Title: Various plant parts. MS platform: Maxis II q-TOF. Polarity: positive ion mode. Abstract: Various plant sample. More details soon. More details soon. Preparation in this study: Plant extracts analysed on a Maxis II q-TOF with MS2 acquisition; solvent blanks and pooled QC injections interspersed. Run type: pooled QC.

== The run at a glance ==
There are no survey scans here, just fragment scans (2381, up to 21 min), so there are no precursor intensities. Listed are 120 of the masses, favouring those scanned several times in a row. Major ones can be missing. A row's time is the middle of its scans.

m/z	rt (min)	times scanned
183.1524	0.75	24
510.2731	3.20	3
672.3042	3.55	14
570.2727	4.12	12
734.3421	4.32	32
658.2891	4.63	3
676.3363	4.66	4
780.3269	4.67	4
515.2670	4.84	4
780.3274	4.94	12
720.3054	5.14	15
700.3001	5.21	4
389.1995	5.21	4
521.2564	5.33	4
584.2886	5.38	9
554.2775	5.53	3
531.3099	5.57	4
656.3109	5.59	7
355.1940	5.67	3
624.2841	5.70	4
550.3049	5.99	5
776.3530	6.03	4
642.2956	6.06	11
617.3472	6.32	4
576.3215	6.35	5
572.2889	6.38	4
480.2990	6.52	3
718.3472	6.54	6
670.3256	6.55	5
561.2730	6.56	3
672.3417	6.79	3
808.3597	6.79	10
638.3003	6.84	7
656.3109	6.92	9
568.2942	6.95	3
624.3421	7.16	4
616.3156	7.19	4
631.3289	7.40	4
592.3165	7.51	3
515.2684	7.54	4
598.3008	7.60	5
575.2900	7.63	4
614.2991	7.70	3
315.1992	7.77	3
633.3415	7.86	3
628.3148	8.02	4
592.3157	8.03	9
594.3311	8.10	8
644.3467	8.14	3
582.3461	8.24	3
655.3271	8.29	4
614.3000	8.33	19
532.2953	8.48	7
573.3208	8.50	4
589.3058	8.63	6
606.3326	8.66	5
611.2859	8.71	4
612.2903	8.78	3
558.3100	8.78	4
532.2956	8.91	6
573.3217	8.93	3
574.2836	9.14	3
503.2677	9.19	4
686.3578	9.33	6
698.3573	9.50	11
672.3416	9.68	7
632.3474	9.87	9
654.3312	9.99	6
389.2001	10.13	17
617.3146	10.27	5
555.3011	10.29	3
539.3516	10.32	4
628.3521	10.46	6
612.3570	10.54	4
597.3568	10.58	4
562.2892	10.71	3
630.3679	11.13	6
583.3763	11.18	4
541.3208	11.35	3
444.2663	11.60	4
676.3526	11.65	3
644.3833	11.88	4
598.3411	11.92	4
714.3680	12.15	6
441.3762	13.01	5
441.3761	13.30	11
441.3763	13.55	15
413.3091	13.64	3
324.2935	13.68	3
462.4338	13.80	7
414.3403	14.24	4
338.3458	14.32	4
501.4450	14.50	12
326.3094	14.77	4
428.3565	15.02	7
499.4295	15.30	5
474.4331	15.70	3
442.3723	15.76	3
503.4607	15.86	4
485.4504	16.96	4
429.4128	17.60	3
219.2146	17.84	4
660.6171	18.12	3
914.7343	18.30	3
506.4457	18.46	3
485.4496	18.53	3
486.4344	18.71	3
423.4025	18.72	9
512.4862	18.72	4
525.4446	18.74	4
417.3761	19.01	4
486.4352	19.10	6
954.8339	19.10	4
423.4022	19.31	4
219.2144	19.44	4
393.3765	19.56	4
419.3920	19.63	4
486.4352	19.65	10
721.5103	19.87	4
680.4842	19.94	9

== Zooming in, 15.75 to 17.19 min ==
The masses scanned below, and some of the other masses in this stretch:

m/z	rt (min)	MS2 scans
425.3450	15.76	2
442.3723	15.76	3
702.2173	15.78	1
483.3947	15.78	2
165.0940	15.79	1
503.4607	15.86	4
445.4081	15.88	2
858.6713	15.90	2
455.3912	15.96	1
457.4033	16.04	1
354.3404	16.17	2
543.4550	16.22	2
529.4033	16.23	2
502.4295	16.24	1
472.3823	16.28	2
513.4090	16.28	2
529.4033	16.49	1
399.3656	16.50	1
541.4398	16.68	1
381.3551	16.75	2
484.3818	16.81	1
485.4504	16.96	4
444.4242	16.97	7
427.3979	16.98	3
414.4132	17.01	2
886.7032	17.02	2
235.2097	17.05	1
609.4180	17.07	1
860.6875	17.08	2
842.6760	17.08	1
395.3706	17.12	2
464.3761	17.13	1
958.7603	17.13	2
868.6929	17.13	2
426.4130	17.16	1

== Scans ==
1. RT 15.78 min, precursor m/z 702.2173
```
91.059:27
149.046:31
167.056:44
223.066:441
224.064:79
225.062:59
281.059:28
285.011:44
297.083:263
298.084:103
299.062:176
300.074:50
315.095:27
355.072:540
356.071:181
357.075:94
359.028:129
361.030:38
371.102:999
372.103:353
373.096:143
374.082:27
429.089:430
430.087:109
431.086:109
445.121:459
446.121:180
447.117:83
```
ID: Likely siloxane background ion. (p = 0.95)

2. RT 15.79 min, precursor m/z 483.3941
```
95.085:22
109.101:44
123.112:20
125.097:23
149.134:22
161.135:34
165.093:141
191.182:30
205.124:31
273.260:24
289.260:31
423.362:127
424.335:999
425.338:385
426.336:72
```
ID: Ion formula C31H51N2O2+; adduct and structure open. This ion alone may not settle the call. (p = 0.94).
Annotated peaks:
426.336: C28H44NO2+ loss of C3H7N
423.362: C30H47O+ loss of CH4N2O
109.101: C8H13+

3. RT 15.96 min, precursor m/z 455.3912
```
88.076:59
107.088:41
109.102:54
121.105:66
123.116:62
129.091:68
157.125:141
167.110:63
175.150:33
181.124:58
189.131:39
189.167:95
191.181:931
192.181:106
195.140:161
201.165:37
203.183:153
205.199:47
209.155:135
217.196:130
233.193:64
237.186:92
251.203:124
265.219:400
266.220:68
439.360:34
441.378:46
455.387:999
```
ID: C31H51O2+; most likely C31H50O2 as [M+H]+. No structure assigned. A better scan would help confirm this. (p = 0.83).
Annotated peaks:
455.387: C31H51O2+ (precursor)
237.186: C15H25O2+
217.196: C16H25+
209.155: C13H21O2+
191.181: C14H23+
181.124: C11H17O2+
129.091: C7H13O2+
123.116: C9H15+
109.102: C8H13+

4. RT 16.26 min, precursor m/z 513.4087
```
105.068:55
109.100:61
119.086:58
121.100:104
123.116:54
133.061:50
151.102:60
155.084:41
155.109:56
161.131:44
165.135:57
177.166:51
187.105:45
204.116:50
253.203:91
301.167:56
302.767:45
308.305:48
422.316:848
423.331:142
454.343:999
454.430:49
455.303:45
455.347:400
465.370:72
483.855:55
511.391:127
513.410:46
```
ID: Ion formula probably C32H53N2O3+. This ion alone may not settle the call. (p = 0.57).
Annotated peaks:
423.331: C28H43N2O+ loss of C4H10O2
161.131: C12H17+
155.084: C12H11+
133.061: C4H9N2O3+
123.116: C9H15+
121.100: C9H13+
119.086: C9H11+
109.100: C8H13+
105.068: C8H9+

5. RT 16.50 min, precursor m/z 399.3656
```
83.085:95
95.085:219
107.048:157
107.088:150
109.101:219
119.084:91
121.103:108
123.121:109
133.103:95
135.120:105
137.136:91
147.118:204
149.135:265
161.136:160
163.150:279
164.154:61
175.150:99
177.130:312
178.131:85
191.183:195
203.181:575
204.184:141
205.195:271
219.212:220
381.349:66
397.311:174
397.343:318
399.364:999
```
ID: C28H47O+; most likely C28H46O as [M+H]+. No structure assigned.

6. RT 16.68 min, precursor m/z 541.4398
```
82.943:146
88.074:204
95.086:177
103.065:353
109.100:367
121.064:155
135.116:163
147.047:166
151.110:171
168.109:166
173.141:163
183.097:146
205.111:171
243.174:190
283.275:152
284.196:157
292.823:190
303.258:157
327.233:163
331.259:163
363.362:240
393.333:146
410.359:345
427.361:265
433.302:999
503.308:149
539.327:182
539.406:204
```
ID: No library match. No confident formula. Small ions: 95.086 C7H11+, 88.074 C4H10NO+.

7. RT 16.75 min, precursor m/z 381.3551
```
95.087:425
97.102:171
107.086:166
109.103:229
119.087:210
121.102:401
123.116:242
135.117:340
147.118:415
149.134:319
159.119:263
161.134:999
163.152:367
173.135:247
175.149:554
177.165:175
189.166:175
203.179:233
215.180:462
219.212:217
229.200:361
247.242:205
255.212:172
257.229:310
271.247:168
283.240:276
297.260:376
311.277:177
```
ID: Ion formula C28H45+; adduct and structure open. (p = 1.00). Likely class: Steroids and steroid derivatives.
Structure candidates, most likely first:
24-Methylenecholesterol, C=C(CCC(C)C1CCC2C3CC=C4CC(O)CCC4(C)C3CCC12C)C(C)C as [M+H-H2O]+ (0.07)
CC(CC1=CCCCC1)C1CCC2C3CC=C4CCCCC4(C)C3CCC12C as [M+H]+ (0.04)
CC(C=CC(C)C(C)C)=C1CCC2C3CC=C4CCCCC4(C)C3CCC12C as [M+H]+ (0.03)
CCC(C)(O)CCCC(C)C1CCC2C3CC=C4CC(O)CCC4(C)C3CCC12C as [M+H-2H2O]+ (0.03)
not listed (0.83)
Annotated peaks:
297.260: C22H33+ loss of C6H12
283.240: C21H31+ loss of C7H14
257.229: C19H29+
255.212: C19H27+
247.242: C18H31+
219.212: C16H27+
215.180: C16H23+
203.179: C15H23+
177.165: C13H21+
175.149: C13H19+
161.134: C12H17+
149.134: C11H17+
147.118: C11H15+
135.117: C10H15+
123.116: C9H15+
121.102: C9H13+
119.087: C9H11+
109.103: C8H13+
107.086: C8H11+
97.102: C7H13+
95.087: C7H11+

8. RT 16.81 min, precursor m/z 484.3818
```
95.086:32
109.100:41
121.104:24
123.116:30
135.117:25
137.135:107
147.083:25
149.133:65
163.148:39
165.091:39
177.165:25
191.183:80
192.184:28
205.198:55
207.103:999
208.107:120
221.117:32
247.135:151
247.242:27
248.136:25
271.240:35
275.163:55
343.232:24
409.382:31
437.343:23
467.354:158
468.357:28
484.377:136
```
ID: Ion formula C31H50NO3+; adduct and structure open. (p = 0.99). Likely class: Prenol lipids.
Annotated peaks:
484.377: C31H50NO3+ (precursor)
467.354: C31H47O3+ loss of NH3
275.163: C17H23O3+
149.133: C11H17+
109.100: C8H13+

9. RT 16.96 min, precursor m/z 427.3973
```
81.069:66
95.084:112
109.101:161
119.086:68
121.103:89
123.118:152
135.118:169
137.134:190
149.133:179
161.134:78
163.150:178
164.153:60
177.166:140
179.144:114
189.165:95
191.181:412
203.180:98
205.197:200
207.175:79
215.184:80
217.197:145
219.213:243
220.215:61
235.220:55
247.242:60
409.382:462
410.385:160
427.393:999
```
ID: Ion formula C30H51O+; adduct and structure open. A better scan would help confirm this. (p = 0.95).
Annotated peaks:
427.393: C30H51O+ (precursor)
409.382: C30H49+ loss of H2O
247.242: C18H31+
219.213: C16H27+
217.197: C16H25+
207.175: C14H23O+
205.197: C15H25+
203.180: C15H23+
189.165: C14H21+
179.144: C12H19O+
161.134: C12H17+
149.133: C11H17+
137.134: C10H17+
135.118: C10H15+
123.118: C9H15+
121.103: C9H13+
119.086: C9H11+
109.101: C8H13+
95.084: C7H11+
81.069: C6H9+

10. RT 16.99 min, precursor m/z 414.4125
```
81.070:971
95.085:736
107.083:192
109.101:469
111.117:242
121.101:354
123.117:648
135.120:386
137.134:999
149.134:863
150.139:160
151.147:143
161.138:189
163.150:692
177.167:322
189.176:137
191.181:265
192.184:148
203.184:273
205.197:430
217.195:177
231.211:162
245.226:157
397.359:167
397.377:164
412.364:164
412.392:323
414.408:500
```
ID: Ion formula probably C29H52N+. This ion alone may not settle the call. (p = 0.53).
Annotated peaks:
414.408: C29H52N+ (precursor)
397.377: C29H49+ loss of NH3
245.226: C18H29+
231.211: C17H27+
217.195: C16H25+
191.181: C14H23+
151.147: C11H19+
137.134: C10H17+
123.117: C9H15+
121.101: C9H13+
111.117: C8H15+
109.101: C8H13+
95.085: C7H11+
81.070: C6H9+

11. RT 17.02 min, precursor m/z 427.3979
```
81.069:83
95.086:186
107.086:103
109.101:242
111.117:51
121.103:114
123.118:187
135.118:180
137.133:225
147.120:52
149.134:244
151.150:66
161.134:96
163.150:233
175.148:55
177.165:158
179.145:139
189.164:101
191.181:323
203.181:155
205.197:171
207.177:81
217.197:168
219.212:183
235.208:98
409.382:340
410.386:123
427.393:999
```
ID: C30H51O+; most likely C30H50O as [M+H]+. No structure assigned. (p = 0.86). Likely class: Prenol lipids.
Annotated peaks:
427.393: C30H51O+ (precursor)
409.382: C30H49+ loss of H2O
235.208: C16H27O+
219.212: C16H27+
217.197: C16H25+
205.197: C15H25+
203.181: C15H23+
189.164: C14H21+
177.165: C13H21+
175.148: C13H19+
137.133: C10H17+
135.118: C10H15+
123.118: C9H15+
121.103: C9H13+
111.117: C8H15+
109.101: C8H13+
107.086: C8H11+
95.086: C7H11+
81.069: C6H9+

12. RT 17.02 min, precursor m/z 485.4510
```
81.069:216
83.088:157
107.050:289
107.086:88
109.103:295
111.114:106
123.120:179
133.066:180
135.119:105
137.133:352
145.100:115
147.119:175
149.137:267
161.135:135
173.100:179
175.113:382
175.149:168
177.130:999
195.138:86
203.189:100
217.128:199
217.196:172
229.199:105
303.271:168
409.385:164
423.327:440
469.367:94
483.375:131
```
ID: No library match. No confident formula. Small ions: 137.133 C10H17+, 107.086 C8H11+.

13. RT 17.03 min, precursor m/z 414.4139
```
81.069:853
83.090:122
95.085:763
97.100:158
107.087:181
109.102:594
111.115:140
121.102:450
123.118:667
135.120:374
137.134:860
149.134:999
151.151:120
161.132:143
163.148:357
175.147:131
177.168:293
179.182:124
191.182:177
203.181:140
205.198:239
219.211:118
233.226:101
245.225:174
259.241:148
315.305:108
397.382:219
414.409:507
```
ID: Ion formula C29H52N+; adduct and structure open. (p = 0.99).
Annotated peaks:
414.409: C29H52N+ (precursor)
397.382: C29H49+ loss of NH3
315.305: C23H39+ loss of C6H13N
259.241: C19H31+
245.225: C18H29+
233.226: C17H29+
219.211: C16H27+
203.181: C15H23+
175.147: C13H19+
163.148: C12H19+
161.132: C12H17+
137.134: C10H17+
123.118: C9H15+
121.102: C9H13+
111.115: C8H15+
109.102: C8H13+
97.100: C7H13+
95.085: C7H11+
81.069: C6H9+

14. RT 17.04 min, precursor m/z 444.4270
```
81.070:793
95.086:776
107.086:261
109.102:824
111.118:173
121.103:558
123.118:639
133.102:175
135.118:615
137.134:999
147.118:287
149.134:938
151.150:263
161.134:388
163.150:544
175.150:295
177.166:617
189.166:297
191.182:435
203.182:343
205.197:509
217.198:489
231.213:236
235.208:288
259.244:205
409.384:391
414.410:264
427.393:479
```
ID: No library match. No confident formula. Small ions: 163.150 C12H19+, 151.150 C11H19+, 135.118 C10H15+, 123.118 C9H15+, 121.103 C9H13+, 111.118 C8H15+, 109.102 C8H13+, 107.086 C8H11+.

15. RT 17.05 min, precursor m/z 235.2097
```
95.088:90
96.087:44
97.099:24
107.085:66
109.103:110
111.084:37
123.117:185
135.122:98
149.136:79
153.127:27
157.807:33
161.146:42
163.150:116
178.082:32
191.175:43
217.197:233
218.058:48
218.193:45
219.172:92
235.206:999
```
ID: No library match. No confident formula. Neutral losses: H2O to 217.197.

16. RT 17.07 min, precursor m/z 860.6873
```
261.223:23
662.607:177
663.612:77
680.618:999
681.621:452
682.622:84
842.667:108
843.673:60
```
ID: Tentatively the lipid HexCer 42:1;O5 (C48H93NO11, [M+H]+). (p = 0.65).
Annotated peaks:
842.667: C48H92NO10+ loss of H2O
680.618: C42H82NO5+
662.607: C42H80NO4+

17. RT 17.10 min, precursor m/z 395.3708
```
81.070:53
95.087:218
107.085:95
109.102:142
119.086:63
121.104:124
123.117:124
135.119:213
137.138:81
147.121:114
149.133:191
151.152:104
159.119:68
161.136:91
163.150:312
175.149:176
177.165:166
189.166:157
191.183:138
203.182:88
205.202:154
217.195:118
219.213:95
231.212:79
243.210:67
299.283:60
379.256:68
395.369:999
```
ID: Ion formula C29H47+; adduct and structure open. A better scan would help confirm this. (p = 0.97).
Annotated peaks:
243.210: C18H27+
231.212: C17H27+
217.195: C16H25+
177.165: C13H21+
175.149: C13H19+
163.150: C12H19+
149.133: C11H17+
123.117: C9H15+
119.086: C9H11+
109.102: C8H13+
107.085: C8H11+
95.087: C7H11+
81.070: C6H9+

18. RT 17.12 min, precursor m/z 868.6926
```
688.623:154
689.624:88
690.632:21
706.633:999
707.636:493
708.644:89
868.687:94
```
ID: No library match. No confident formula. Neutral losses: C6H10O5 to 706.633, C6H12O6 to 688.623.

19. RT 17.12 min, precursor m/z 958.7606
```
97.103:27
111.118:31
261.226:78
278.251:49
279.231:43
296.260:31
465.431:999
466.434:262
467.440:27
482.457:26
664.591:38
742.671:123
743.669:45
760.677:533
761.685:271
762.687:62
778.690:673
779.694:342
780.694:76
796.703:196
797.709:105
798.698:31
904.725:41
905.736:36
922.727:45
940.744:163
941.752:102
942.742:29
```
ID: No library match. No confident formula. Neutral losses: H2O to 940.744, C6H10O5 to 796.703, C6H12O6 to 778.690.

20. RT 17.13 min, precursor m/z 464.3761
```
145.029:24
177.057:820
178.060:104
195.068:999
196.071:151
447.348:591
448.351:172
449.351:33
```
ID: Ion formula C28H50NO4+; adduct and structure open.

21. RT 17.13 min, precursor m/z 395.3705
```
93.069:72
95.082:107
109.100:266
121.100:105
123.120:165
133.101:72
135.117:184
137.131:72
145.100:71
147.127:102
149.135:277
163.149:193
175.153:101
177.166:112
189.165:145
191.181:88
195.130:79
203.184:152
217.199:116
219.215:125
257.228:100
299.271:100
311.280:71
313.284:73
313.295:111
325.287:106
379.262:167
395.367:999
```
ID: Ion formula C29H47+; adduct and structure open. A better scan would help confirm this.

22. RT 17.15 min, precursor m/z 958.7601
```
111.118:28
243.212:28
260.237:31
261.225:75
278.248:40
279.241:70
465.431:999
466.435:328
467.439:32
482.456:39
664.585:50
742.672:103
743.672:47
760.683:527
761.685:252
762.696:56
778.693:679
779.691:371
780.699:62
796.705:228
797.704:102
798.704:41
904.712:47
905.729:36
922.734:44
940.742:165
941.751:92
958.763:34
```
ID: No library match. No confident formula. Neutral losses: H2O to 940.742, C6H10O5 to 796.705, C6H12O6 to 778.693.

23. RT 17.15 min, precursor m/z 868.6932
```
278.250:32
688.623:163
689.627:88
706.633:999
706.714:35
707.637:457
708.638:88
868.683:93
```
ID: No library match. No confident formula. Neutral losses: C6H10O5 to 706.633, C6H12O6 to 688.623.

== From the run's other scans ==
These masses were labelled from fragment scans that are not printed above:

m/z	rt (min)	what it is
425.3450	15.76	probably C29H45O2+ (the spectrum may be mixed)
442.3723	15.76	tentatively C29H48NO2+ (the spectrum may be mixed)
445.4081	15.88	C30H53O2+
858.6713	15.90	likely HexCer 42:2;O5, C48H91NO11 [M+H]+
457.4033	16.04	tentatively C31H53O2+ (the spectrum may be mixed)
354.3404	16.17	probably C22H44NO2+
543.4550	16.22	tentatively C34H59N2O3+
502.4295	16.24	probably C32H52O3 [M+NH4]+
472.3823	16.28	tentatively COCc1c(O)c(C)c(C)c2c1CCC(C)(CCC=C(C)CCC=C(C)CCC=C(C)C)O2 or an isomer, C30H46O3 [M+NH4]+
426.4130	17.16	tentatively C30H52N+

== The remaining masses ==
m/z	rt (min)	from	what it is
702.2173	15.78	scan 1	probably a siloxane background ion
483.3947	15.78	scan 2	probably C31H51N2O2+
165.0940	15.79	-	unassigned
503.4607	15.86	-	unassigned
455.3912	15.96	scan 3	probably C31H50O2 [M+H]+
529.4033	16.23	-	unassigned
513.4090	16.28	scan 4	tentatively C32H53N2O3+
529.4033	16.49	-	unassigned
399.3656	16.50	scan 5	probably C28H46O [M+H]+
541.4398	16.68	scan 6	unassigned
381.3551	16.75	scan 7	C28H45+
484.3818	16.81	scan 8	C31H50NO3+
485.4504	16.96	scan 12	unassigned
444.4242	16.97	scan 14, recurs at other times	unassigned (perhaps background, or a peak's tail)
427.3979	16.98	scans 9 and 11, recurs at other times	probably C30H50O [M+H]+ (perhaps background, or a peak's tail)
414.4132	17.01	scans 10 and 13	tentatively C29H52N+
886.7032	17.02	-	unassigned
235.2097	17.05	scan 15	unassigned
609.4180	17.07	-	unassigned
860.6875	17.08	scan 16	tentatively HexCer 42:1;O5, C48H93NO11 [M+H]+
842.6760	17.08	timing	probably [M+H-H2O]+ of the molecule that gives 860.6875 (tentatively HexCer 42:1;O5)
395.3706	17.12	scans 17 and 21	probably C29H47+
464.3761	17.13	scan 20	probably C28H50NO4+
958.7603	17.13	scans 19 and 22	unassigned
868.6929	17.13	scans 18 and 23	unassigned

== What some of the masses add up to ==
- At 17.08 min, 2 masses probably come from one molecule, tentatively HexCer 42:1;O5 (C48H93NO11): 860.6875 [M+H]+ and 842.6760 [M+H-H2O]+.